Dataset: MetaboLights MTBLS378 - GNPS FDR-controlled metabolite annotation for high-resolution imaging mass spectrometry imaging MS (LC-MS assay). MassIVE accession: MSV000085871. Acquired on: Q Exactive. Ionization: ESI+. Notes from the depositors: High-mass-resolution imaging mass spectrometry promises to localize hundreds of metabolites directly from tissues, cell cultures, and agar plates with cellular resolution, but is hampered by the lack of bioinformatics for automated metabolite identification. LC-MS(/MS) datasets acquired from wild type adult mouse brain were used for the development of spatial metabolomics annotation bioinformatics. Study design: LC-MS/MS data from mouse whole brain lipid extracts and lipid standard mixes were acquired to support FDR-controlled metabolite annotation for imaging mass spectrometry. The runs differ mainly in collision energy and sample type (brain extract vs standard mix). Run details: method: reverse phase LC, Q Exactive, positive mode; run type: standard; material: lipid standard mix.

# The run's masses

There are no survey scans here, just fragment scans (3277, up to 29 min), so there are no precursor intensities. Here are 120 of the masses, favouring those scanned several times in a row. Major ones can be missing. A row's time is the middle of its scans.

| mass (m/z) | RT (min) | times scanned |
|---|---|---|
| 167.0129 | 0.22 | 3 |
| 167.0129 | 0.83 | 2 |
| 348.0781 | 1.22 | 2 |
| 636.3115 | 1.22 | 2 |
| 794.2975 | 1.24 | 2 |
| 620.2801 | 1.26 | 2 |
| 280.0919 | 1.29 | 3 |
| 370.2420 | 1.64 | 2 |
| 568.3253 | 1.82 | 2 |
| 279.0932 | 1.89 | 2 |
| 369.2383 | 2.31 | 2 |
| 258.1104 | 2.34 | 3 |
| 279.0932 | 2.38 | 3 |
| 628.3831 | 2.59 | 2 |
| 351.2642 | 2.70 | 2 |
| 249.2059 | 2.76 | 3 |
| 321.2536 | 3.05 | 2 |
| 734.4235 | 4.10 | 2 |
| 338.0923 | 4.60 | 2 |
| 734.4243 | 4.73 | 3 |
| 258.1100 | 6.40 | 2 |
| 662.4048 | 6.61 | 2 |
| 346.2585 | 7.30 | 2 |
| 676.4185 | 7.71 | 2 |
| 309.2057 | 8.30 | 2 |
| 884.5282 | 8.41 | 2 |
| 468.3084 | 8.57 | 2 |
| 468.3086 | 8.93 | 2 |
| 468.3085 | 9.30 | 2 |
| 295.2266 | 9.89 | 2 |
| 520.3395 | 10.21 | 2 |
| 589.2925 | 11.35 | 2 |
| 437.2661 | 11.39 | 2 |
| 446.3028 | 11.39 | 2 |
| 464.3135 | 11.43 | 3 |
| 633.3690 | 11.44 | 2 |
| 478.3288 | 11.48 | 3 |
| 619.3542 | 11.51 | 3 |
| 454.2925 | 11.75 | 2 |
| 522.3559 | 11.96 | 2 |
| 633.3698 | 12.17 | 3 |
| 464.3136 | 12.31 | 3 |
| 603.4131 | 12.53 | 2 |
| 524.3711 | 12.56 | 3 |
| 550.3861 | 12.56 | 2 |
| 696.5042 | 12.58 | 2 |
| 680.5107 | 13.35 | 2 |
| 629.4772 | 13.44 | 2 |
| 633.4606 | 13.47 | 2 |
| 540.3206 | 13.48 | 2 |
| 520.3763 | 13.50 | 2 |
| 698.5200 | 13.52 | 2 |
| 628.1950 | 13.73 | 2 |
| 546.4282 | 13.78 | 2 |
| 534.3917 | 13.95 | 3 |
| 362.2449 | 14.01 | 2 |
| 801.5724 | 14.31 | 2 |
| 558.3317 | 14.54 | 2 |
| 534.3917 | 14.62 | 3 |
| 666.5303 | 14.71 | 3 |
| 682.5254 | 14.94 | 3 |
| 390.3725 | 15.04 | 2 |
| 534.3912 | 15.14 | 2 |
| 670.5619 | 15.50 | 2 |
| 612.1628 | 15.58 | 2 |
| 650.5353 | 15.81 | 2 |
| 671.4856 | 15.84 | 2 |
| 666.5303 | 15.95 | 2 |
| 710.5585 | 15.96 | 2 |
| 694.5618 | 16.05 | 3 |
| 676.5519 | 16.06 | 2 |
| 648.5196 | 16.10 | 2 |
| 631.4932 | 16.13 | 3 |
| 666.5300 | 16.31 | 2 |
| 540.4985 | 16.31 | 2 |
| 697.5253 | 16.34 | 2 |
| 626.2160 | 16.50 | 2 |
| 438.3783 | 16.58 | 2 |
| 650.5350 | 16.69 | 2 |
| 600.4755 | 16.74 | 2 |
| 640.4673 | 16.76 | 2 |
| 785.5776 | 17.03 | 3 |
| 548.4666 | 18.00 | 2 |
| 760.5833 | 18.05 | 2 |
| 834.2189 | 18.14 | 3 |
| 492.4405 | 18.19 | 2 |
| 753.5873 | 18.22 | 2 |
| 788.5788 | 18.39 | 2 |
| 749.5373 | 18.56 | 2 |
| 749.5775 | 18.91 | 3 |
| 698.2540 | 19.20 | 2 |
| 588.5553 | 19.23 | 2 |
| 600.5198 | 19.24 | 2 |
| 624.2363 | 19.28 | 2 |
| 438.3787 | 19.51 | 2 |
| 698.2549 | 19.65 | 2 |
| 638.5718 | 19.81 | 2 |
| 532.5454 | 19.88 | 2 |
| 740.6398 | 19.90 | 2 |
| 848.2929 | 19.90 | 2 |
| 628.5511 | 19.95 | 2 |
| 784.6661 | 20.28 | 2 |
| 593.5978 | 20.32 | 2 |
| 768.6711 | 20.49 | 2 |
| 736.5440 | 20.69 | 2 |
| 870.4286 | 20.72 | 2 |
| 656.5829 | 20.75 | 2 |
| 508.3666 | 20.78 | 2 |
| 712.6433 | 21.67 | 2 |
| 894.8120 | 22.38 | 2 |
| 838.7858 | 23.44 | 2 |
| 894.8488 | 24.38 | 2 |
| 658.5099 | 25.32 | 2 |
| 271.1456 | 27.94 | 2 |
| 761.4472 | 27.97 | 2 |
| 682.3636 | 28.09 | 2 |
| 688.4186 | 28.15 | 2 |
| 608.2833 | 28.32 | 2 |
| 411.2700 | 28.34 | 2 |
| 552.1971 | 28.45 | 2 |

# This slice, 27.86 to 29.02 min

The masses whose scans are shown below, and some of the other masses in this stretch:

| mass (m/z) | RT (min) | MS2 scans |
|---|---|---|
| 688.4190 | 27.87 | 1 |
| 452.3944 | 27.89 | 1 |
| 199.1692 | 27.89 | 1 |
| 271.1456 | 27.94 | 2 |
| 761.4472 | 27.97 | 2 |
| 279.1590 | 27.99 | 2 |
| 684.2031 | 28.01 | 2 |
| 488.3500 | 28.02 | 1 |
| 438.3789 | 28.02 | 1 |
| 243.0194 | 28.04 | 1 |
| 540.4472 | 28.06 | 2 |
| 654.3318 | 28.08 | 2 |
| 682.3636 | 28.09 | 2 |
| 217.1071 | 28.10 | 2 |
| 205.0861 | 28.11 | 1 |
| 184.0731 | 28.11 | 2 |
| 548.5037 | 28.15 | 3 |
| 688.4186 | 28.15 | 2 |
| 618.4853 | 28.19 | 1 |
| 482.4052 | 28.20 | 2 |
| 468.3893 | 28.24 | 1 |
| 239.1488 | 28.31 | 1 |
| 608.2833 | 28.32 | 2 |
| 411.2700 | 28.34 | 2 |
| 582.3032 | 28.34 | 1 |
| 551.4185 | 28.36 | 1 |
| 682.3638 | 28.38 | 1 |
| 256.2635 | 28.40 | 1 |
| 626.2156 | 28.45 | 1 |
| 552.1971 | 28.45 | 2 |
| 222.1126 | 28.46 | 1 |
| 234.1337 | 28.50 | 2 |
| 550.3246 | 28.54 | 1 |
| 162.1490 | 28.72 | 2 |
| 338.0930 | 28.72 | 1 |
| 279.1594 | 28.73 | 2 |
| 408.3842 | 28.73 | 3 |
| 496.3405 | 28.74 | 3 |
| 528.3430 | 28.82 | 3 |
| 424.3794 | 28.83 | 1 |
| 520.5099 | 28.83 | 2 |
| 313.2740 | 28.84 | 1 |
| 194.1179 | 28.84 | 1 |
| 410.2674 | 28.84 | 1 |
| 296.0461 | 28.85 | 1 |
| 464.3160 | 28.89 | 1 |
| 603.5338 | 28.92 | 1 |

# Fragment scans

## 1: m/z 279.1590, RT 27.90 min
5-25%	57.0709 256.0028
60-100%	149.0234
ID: C16H23O4+; most likely C16H22O4 as [M+H]+. No structure assigned. Estimated probability 0.99. Likely class: Benzene and substituted derivatives.
Annotated peaks:
  m/z 57.0709 C4H9+
  m/z 149.0234 C8H5O3+ (C8H18O lost)

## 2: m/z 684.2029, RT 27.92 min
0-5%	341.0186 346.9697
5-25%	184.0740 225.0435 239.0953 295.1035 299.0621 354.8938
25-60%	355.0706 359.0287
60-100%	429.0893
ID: Likely siloxane background ion. Estimated probability 0.95.

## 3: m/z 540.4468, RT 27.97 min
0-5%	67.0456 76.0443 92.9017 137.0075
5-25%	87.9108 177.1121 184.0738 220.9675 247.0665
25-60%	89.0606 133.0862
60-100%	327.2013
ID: Tentatively CCCCCCCCCCCCCCOCCOCCOCCOCCOCCOCCOCCO or a related isomer (C28H58O8, [M+NH4]+). Estimated probability 0.58. Likely class: Organooxygen compounds.
Annotated peaks:
  m/z 137.0075 C3H5O6+
  m/z 327.2013 C14H31O8+

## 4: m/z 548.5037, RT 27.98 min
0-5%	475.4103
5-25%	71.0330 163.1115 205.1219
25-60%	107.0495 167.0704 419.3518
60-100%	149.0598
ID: Likely Irganox 1076, CCCCCCCCCCCCCCCCCCOC(=O)CCc1cc(C(C)(C)C)c(O)c(C(C)(C)C)c1 or a close isomer (C35H62O3, [M+NH4]+). Estimated probability 0.73.
Annotated peaks:
  m/z 107.0495 C7H7O+
  m/z 149.0598 C9H9O2+
  m/z 163.1115 C11H15O+
  m/z 167.0704 C9H11O3+
  m/z 205.1219 C13H17O2+
  m/z 419.3518 C27H47O3+ (C8H19N lost)

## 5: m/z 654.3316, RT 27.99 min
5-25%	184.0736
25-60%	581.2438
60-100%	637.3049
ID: Tentatively CC(C)(C)c1ccc(OP2(=O)OCC3(CO2)COP(=O)(Oc2ccc(C(C)(C)C)cc2C(C)(C)C)OC3)c(C(C)(C)C)c1 (C33H50O8P2, [M+NH4]+). This scan alone may not settle the call. Estimated probability 0.58.
Ranked candidates for C33H50O8P2 [M+NH4]+:
  CC(C)(C)c1ccc(OP2(=O)OCC3(CO2)COP(=O)(Oc2ccc(C(C)(C)C)cc2C(C)(C)C)OC3)c(C(C)(C)C)c1: 58%
  other: 42%
Annotated peaks:
  m/z 581.2438 C29H43O8P2+ (C4H11N lost)
  m/z 637.3049 C33H51O8P2+ (NH3 lost)

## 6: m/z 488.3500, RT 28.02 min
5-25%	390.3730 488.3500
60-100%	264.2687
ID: Likely the lipid CerP 26:1;O2 (C26H52NO6P, [M+H-H2O]+). Estimated probability 0.87.
Annotated peaks:
  m/z 264.2687 C18H34N+
  m/z 390.3730 C26H48NO+ (H3PO4 lost)
  m/z 488.3500 C26H51NO5P+ precursor

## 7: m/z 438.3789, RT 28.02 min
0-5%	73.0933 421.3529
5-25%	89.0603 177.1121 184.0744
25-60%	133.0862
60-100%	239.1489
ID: C23H52NO6+; most likely C23H48O6 as [M+NH4]+. No structure assigned. Estimated probability 0.86.
Ranked candidates for C23H48O6 [M+NH4]+:
  2-[2-[2-[2-(2-tridecoxyethoxy)ethoxy]ethoxy]ethoxy]ethanol, CCCCCCCCCCCCCOCCOCCOCCOCCOCCO: 20%
  CCCCCCCCCCCC(C)OCCOCCOCCOCCOCCO (in silico): 11%
  other: 69%
Annotated peaks:
  m/z 239.1489 C10H23O6+ (C13H29N lost)
  m/z 421.3529 C23H49O6+ (NH3 lost)

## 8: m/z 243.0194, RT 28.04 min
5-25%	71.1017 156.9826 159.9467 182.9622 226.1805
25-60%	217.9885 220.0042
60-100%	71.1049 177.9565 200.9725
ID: Likely inorganic or metal-containing ion. Estimated probability 0.80.

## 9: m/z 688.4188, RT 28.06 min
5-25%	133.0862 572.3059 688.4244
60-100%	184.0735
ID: Ion formula probably C35H63NO10P+. This ion alone may not settle the call. Estimated probability 0.52.

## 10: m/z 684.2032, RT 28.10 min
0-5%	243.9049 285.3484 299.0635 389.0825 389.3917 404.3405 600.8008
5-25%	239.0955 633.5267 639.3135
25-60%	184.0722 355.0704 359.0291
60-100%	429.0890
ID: Likely siloxane background ion. Estimated probability 0.95.

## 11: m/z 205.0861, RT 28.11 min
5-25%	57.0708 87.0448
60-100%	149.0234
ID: Likely Monobutyl phthalate, CCCCOC(=O)c1ccccc1C(=O)O or a close isomer (C12H14O4, [M+H-H2O]+). Estimated probability 0.83.
Ranked candidates for C12H14O4 [M+H-H2O]+:
  Monobutyl phthalate, CCCCOC(=O)c1ccccc1C(=O)O: 42%
  other: 58%
Annotated peaks:
  m/z 57.0708 C4H9+ (C8H4O3 lost)
  m/z 87.0448 C4H7O2+ (C8H6O lost)
  m/z 149.0234 C8H5O3+ (C4H8 lost)

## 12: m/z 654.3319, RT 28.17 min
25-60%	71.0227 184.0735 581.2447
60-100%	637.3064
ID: Ion formula probably C33H54NO8P2+. This scan alone may not settle the call. Estimated probability 0.76.
Annotated peaks:
  m/z 581.2447 C29H43O8P2+ (C4H11N lost)
  m/z 637.3064 C33H51O8P2+ (NH3 lost)

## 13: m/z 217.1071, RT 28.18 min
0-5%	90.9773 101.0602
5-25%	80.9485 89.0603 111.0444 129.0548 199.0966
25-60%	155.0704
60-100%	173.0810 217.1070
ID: C10H17O5+; most likely C10H16O5 as [M+H]+. No structure assigned. Estimated probability 0.78.
Ranked candidates:
  Lactone G (AA-DEG), O=C1CCCCC(=O)OCCOCCO1 as [M+H]+: 29%
  bis(2-hydroxyethyl) hexanedioate, O=C(CCCCC(=O)OCCO)OCCO as [M+H-H2O]+: 5%
  other: 66%
Annotated peaks:
  m/z 89.0603 C4H9O2+ (C6H8O3 lost)
  m/z 101.0602 C5H9O2+ (C5H8O3 lost)
  m/z 111.0444 C6H7O2+ (C4H10O3 lost)
  m/z 129.0548 C6H9O3+ (C4H8O2 lost)
  m/z 155.0704 C8H11O3+ (C2H6O2 lost)
  m/z 173.0810 C8H13O4+ (C2H4O lost)
  m/z 199.0966 C10H15O4+ (H2O lost)
  m/z 217.1070 C10H17O5+ precursor

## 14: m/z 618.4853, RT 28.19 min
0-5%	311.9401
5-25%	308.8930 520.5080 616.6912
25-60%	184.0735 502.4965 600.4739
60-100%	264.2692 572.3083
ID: Likely the lipid CerP 34:1;O2 (C34H68NO6P, [M+H]+).

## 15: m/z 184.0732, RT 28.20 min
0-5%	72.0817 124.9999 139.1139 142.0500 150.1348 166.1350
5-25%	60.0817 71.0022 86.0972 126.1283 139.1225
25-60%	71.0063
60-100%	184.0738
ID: Ion formula probably C5H15NO4P+. This spectrum alone may not be enough to confirm it.

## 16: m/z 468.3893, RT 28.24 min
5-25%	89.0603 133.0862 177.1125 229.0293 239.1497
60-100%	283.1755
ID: C24H54NO7+; most likely C24H50O7 as [M+NH4]+. No structure assigned. Estimated probability 0.74. Likely class: Organooxygen compounds.
Ranked candidates for C24H50O7 [M+NH4]+:
  Hexaethylene glycol monododecyl ether, CCCCCCCCCCCCOCCOCCOCCOCCOCCOCCO: 14%
  CCCCCCCCCCC(C)OCCOCCOCCOCCOCCOCCO (in silico): 10%
  CC(C)CC(C)CC(CC(C)C)OCCOCCOCCOCCOCCOCCO: 5%
  other: 71%
Annotated peaks:
  m/z 239.1497 C10H23O6+
  m/z 283.1755 C12H27O7+ (C12H27N lost)

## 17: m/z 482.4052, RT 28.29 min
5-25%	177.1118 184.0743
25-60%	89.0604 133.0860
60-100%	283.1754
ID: C25H56NO7+; most likely C25H52O7 as [M+NH4]+. No structure assigned. Estimated probability 0.86.
Ranked candidates for C25H52O7 [M+NH4]+:
  CCCCCCCCCCCCCOCCOCCOCCOCCOCCOCCO: 15%
  CCCCCCCCCCCC(C)OCCOCCOCCOCCOCCOCCO (in silico): 8%
  other: 77%
Annotated peaks:
  m/z 283.1754 C12H27O7+ (C13H29N lost)

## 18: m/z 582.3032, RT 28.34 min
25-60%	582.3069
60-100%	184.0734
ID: Ranked ion formulas (unconfirmed): C31H45NNaO8+, score 0.12.

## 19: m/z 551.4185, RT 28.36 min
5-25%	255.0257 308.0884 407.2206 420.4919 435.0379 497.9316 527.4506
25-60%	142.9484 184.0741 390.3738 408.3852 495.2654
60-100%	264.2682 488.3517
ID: Ion formula probably C28H60N2O6P+. Estimated probability 0.67.
Ranked candidates for C28H56NO6P [M+NH4]+:
  CCCCCCCCCCCCCC=CC(O)C(COP(=O)(O)OCC)NC(=O)CCCCCCC (in silico): 9%
  other: 91%
Annotated peaks:
  m/z 264.2682 C18H34N+
  m/z 390.3738 C26H48NO+
  m/z 408.3852 C26H50NO2+
  m/z 488.3517 C26H51NO5P+

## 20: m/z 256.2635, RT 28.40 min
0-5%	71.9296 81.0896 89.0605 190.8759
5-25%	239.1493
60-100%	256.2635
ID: Ion formula probably C16H34NO+.

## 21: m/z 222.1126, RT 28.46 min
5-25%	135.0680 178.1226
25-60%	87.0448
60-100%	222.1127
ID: C12H16NO3+; most likely C12H15NO3 as [M+H]+. No structure assigned. Estimated probability 0.90.
Annotated peaks:
  m/z 87.0448 C4H7O2+ (C8H9NO lost)
  m/z 135.0680 C8H9NO+•
  m/z 178.1226 C11H16NO+ (CO2 lost)
  m/z 222.1127 C12H16NO3+ precursor

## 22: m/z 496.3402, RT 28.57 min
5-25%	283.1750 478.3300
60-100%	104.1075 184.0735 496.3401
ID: Lipid: LPC 16:0 (C24H50NO7P, [M+H]+). Branching and the place of the chain on the backbone are not determined.
Annotated peaks:
  m/z 104.1075 C5H14NO+
  m/z 478.3300 C24H49NO6P+ (H2O lost)
  m/z 496.3401 C24H51NO7P+ precursor

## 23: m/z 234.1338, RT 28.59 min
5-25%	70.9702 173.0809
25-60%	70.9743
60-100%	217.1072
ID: Composition C10H20NO5+; not identified further. Estimated probability 0.97.
Ranked candidates for C10H16O5 [M+NH4]+:
  Lactone G (AA-DEG), O=C1CCCCC(=O)OCCOCCO1: 11%
  other: 89%
Annotated peaks:
  m/z 173.0809 C8H13O4+ (C2H7NO lost)
  m/z 217.1072 C10H17O5+ (NH3 lost)

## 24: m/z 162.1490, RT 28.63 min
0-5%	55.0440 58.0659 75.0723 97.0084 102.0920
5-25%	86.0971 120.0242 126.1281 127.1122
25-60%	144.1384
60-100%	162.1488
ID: Composition C8H20NO2+; not identified further. Estimated probability 1.00.
Annotated peaks:
  m/z 127.1122 C8H15O+ (H2O + NH3 lost)
  m/z 162.1488 C8H20NO2+ precursor

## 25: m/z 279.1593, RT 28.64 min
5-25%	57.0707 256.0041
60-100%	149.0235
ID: C16H23O4+; most likely C16H22O4 as [M+H]+. No structure assigned. Estimated probability 0.95. Likely class: Benzene and substituted derivatives.
Annotated peaks:
  m/z 57.0707 C4H9+
  m/z 149.0235 C8H5O3+ (C8H18O lost)

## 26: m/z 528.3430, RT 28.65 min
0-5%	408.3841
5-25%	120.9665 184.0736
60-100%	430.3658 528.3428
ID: Lipid CerP 26:1;O2 (C26H52NO6P, [M+Na]+); chains and positions are not fixed. Estimated probability 0.97.
Annotated peaks:
  m/z 430.3658 C26H49NNaO2+ (H3PO4 lost)
  m/z 528.3428 C26H52NNaO6P+ precursor

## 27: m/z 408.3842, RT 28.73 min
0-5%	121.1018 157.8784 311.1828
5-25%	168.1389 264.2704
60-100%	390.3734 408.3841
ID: Composition C26H50NO2+; not identified further. Estimated probability 0.99.
Annotated peaks:
  m/z 121.1018 C9H13+
  m/z 168.1389 C10H18NO+
  m/z 390.3734 C26H48NO+ (H2O lost)
  m/z 408.3841 C26H50NO2+ precursor

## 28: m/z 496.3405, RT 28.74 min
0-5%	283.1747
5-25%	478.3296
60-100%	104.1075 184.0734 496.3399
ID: Level 3: LPC 16:0 | C24H50NO7P | [M+H]+. The spectrum gives chain length, not branching or attachment site.
Annotated peaks:
  m/z 104.1075 C5H14NO+
  m/z 478.3296 C24H49NO6P+ (H2O lost)
  m/z 496.3399 C24H51NO7P+ precursor

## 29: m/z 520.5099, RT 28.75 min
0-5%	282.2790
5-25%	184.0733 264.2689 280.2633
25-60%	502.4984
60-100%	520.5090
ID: [M+H-H2O]+ of Cer 18:1;O2/16:0, C34H67NO3 (rule-based lipid annotation). Double-bond positions are not determined.
Annotated peaks:
  m/z 264.2689 C18H34N+
  m/z 280.2633 C18H34NO+
  m/z 282.2790 C18H36NO+
  m/z 502.4984 C34H64NO+ (H2O lost)
  m/z 520.5090 C34H66NO2+ precursor

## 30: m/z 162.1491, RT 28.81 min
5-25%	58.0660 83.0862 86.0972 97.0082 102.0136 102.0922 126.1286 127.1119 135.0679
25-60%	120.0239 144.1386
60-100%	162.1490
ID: Composition C8H20NO2+; not identified further. Estimated probability 1.00.
Annotated peaks:
  m/z 83.0862 C6H11+
  m/z 127.1119 C8H15O+ (H2O + NH3 lost)
  m/z 162.1490 C8H20NO2+ precursor

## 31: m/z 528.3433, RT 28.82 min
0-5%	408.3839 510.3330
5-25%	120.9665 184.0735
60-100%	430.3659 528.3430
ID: Lipid CerP 26:1;O2 (C26H52NO6P, [M+Na]+); chains and positions are not fixed. Estimated probability 0.97.
Annotated peaks:
  m/z 430.3659 C26H49NNaO2+ (H3PO4 lost)
  m/z 510.3330 C26H50NNaO5P+ (H2O lost)
  m/z 528.3430 C26H52NNaO6P+ precursor

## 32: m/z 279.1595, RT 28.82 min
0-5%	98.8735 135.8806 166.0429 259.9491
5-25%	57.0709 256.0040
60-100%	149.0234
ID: C16H23O4+; most likely C16H22O4 as [M+H]+. No structure assigned. Estimated probability 0.95. Likely class: Benzene and substituted derivatives.
Annotated peaks:
  m/z 57.0709 C4H9+
  m/z 149.0234 C8H5O3+ (C8H18O lost)

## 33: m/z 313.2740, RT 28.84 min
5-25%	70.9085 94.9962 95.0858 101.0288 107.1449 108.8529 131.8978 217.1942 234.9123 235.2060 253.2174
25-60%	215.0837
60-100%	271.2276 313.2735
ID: Ion formula probably C19H37O3+. Estimated probability 0.75.
Annotated peaks:
  m/z 95.0858 C7H11+
  m/z 235.2060 C16H27O+
  m/z 253.2174 C16H29O2+ (C3H8O lost)
  m/z 271.2276 C16H31O3+ (C3H6 lost)
  m/z 313.2735 C19H37O3+ precursor

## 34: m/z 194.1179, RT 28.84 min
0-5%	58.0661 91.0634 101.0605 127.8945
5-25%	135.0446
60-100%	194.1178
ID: C11H16NO2+; most likely C11H15NO2 as [M+H]+. No structure assigned. Estimated probability 0.90.
Ranked candidates for C11H15NO2 [M+H]+:
  1,3-Benzodioxolylbutanamine, CCC(N)Cc1ccc2c(c1)OCO2: 8%
  CNC(C)Cc1cccc(C(=O)O)c1 (in silico): 5%
  other: 87%
Annotated peaks:
  m/z 58.0661 C3H8N+ (C8H8O2 lost)
  m/z 101.0605 C5H9O2+ (C6H7N lost)
  m/z 135.0446 C8H7O2+ (C3H9N lost)
  m/z 194.1178 C11H16NO2+ precursor

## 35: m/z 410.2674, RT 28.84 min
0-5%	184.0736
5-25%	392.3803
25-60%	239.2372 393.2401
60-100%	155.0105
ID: Ranked ion formulas (unconfirmed): C19H41NO6P+, score 0.39.

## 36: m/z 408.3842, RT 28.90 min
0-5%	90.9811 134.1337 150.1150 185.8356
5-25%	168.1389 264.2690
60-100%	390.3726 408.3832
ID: Composition C26H50NO2+; not identified further. Estimated probability 0.99.
Annotated peaks:
  m/z 168.1389 C10H18NO+
  m/z 264.2690 C18H34N+ (C8H16O2 lost)
  m/z 390.3726 C26H48NO+ (H2O lost)
  m/z 408.3832 C26H50NO2+ precursor

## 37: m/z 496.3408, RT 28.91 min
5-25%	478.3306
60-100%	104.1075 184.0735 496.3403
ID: lysophosphatidylcholine; LPC 16:0; C24H50NO7P; [M+H]+.
Annotated peaks:
  m/z 104.1075 C5H14NO+
  m/z 478.3306 C24H49NO6P+ (H2O lost)
  m/z 496.3403 C24H51NO7P+ precursor

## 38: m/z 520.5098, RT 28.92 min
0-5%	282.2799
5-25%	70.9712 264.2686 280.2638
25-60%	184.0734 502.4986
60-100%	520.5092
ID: Lipid: Cer 18:1;O2/16:0 (C34H67NO3, [M+H-H2O]+). Double-bond positions are not determined.
Annotated peaks:
  m/z 264.2686 C18H34N+
  m/z 280.2638 C18H34NO+
  m/z 282.2799 C18H36NO+
  m/z 502.4986 C34H64NO+ (H2O lost)
  m/z 520.5092 C34H66NO2+ precursor

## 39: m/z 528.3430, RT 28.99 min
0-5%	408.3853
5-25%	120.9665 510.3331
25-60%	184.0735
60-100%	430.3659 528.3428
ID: Lipid CerP 26:1;O2 (C26H52NO6P, [M+Na]+); chains and positions are not fixed. Estimated probability 0.97.
Annotated peaks:
  m/z 430.3659 C26H49NNaO2+ (H3PO4 lost)
  m/z 510.3331 C26H50NNaO5P+ (H2O lost)
  m/z 528.3428 C26H52NNaO6P+ precursor

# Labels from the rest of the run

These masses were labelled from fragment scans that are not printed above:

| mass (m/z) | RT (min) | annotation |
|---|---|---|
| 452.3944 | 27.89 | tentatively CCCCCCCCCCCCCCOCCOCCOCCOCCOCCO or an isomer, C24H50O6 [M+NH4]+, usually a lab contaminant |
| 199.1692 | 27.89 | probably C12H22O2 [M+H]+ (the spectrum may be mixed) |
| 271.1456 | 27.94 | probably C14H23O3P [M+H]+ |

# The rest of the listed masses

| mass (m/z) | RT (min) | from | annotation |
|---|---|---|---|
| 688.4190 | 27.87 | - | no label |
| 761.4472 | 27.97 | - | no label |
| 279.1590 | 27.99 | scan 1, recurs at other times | probably C16H22O4 [M+H]+ (perhaps background, or a peak's tail) |
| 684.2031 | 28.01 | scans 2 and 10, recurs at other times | probably a siloxane background ion (perhaps background, or a peak's tail) |
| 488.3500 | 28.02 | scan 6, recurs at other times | likely CerP 26:1;O2, C26H52NO6P [M+H-H2O]+, often an added standard (perhaps background, or a peak's tail) |
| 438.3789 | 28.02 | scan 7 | probably C23H48O6 [M+NH4]+ |
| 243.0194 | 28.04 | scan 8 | probably an inorganic or metal-containing ion |
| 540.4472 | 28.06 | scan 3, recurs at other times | tentatively CCCCCCCCCCCCCCOCCOCCOCCOCCOCCOCCOCCO or an isomer, C28H58O8 [M+NH4]+, usually a lab contaminant (perhaps background, or a peak's tail) |
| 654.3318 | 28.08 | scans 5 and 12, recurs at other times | tentatively CC(C)(C)c1ccc(OP2(=O)OCC3(CO2)COP(=O)(Oc2ccc(C(C)(C)C)cc2C(C)(C)C)OC3)c(C(C)(C)C)c1, C33H50O8P2 [M+NH4]+, usually a lab contaminant (perhaps background, or a peak's tail) |
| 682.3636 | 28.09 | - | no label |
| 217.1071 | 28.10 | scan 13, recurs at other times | probably C10H16O5 [M+H]+ (perhaps background, or a peak's tail) |
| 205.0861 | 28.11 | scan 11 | likely Monobutyl phthalate or an isomer, C12H14O4 [M+H-H2O]+, usually a lab contaminant |
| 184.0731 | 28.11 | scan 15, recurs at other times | tentatively C5H15NO4P+ (perhaps background, or a peak's tail) |
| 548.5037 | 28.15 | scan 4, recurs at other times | likely Irganox 1076 or an isomer, C35H62O3 [M+NH4]+, usually a lab contaminant (perhaps background, or a peak's tail) |
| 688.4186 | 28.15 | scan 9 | tentatively C35H63NO10P+ |
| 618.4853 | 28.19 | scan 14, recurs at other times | likely CerP 34:1;O2, C34H68NO6P [M+H]+ (perhaps background, or a peak's tail) |
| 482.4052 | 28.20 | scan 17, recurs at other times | probably C25H52O7 [M+NH4]+ (perhaps background, or a peak's tail) |
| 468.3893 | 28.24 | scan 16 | probably C24H50O7 [M+NH4]+ |
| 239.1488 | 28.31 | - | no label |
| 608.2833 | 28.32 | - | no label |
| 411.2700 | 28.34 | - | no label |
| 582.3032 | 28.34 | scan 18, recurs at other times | no label (perhaps background, or a peak's tail) |
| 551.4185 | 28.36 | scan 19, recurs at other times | tentatively C28H60N2O6P+ (perhaps background, or a peak's tail) |
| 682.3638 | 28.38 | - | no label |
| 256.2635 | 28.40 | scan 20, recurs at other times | tentatively C16H34NO+ (perhaps background, or a peak's tail) |
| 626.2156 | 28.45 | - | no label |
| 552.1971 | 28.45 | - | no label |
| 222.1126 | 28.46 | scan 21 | probably C12H15NO3 [M+H]+ |
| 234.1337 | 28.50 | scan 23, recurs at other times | C10H20NO5+ (perhaps background, or a peak's tail) |
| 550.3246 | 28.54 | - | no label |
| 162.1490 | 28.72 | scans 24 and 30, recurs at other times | C8H20NO2+ (perhaps background, or a peak's tail) |
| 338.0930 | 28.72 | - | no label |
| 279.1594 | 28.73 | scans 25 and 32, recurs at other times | probably C16H22O4 [M+H]+ (perhaps background, or a peak's tail) |
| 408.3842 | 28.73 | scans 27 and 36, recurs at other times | C26H50NO2+ (perhaps background, or a peak's tail) |
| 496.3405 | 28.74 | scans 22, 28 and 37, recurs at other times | LPC 16:0, C24H50NO7P [M+H]+ (perhaps background, or a peak's tail) |
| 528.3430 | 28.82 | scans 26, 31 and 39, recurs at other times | CerP 26:1;O2, C26H52NO6P [M+Na]+ (perhaps background, or a peak's tail) |
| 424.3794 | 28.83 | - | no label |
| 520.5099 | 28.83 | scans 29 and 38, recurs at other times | Cer 18:1;O2/16:0, C34H67NO3 [M+H-H2O]+ (perhaps background, or a peak's tail) |
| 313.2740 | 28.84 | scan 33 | tentatively C19H37O3+ |
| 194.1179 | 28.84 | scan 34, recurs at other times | probably C11H15NO2 [M+H]+ (perhaps background, or a peak's tail) |
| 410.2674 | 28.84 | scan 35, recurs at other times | no label (perhaps background, or a peak's tail) |
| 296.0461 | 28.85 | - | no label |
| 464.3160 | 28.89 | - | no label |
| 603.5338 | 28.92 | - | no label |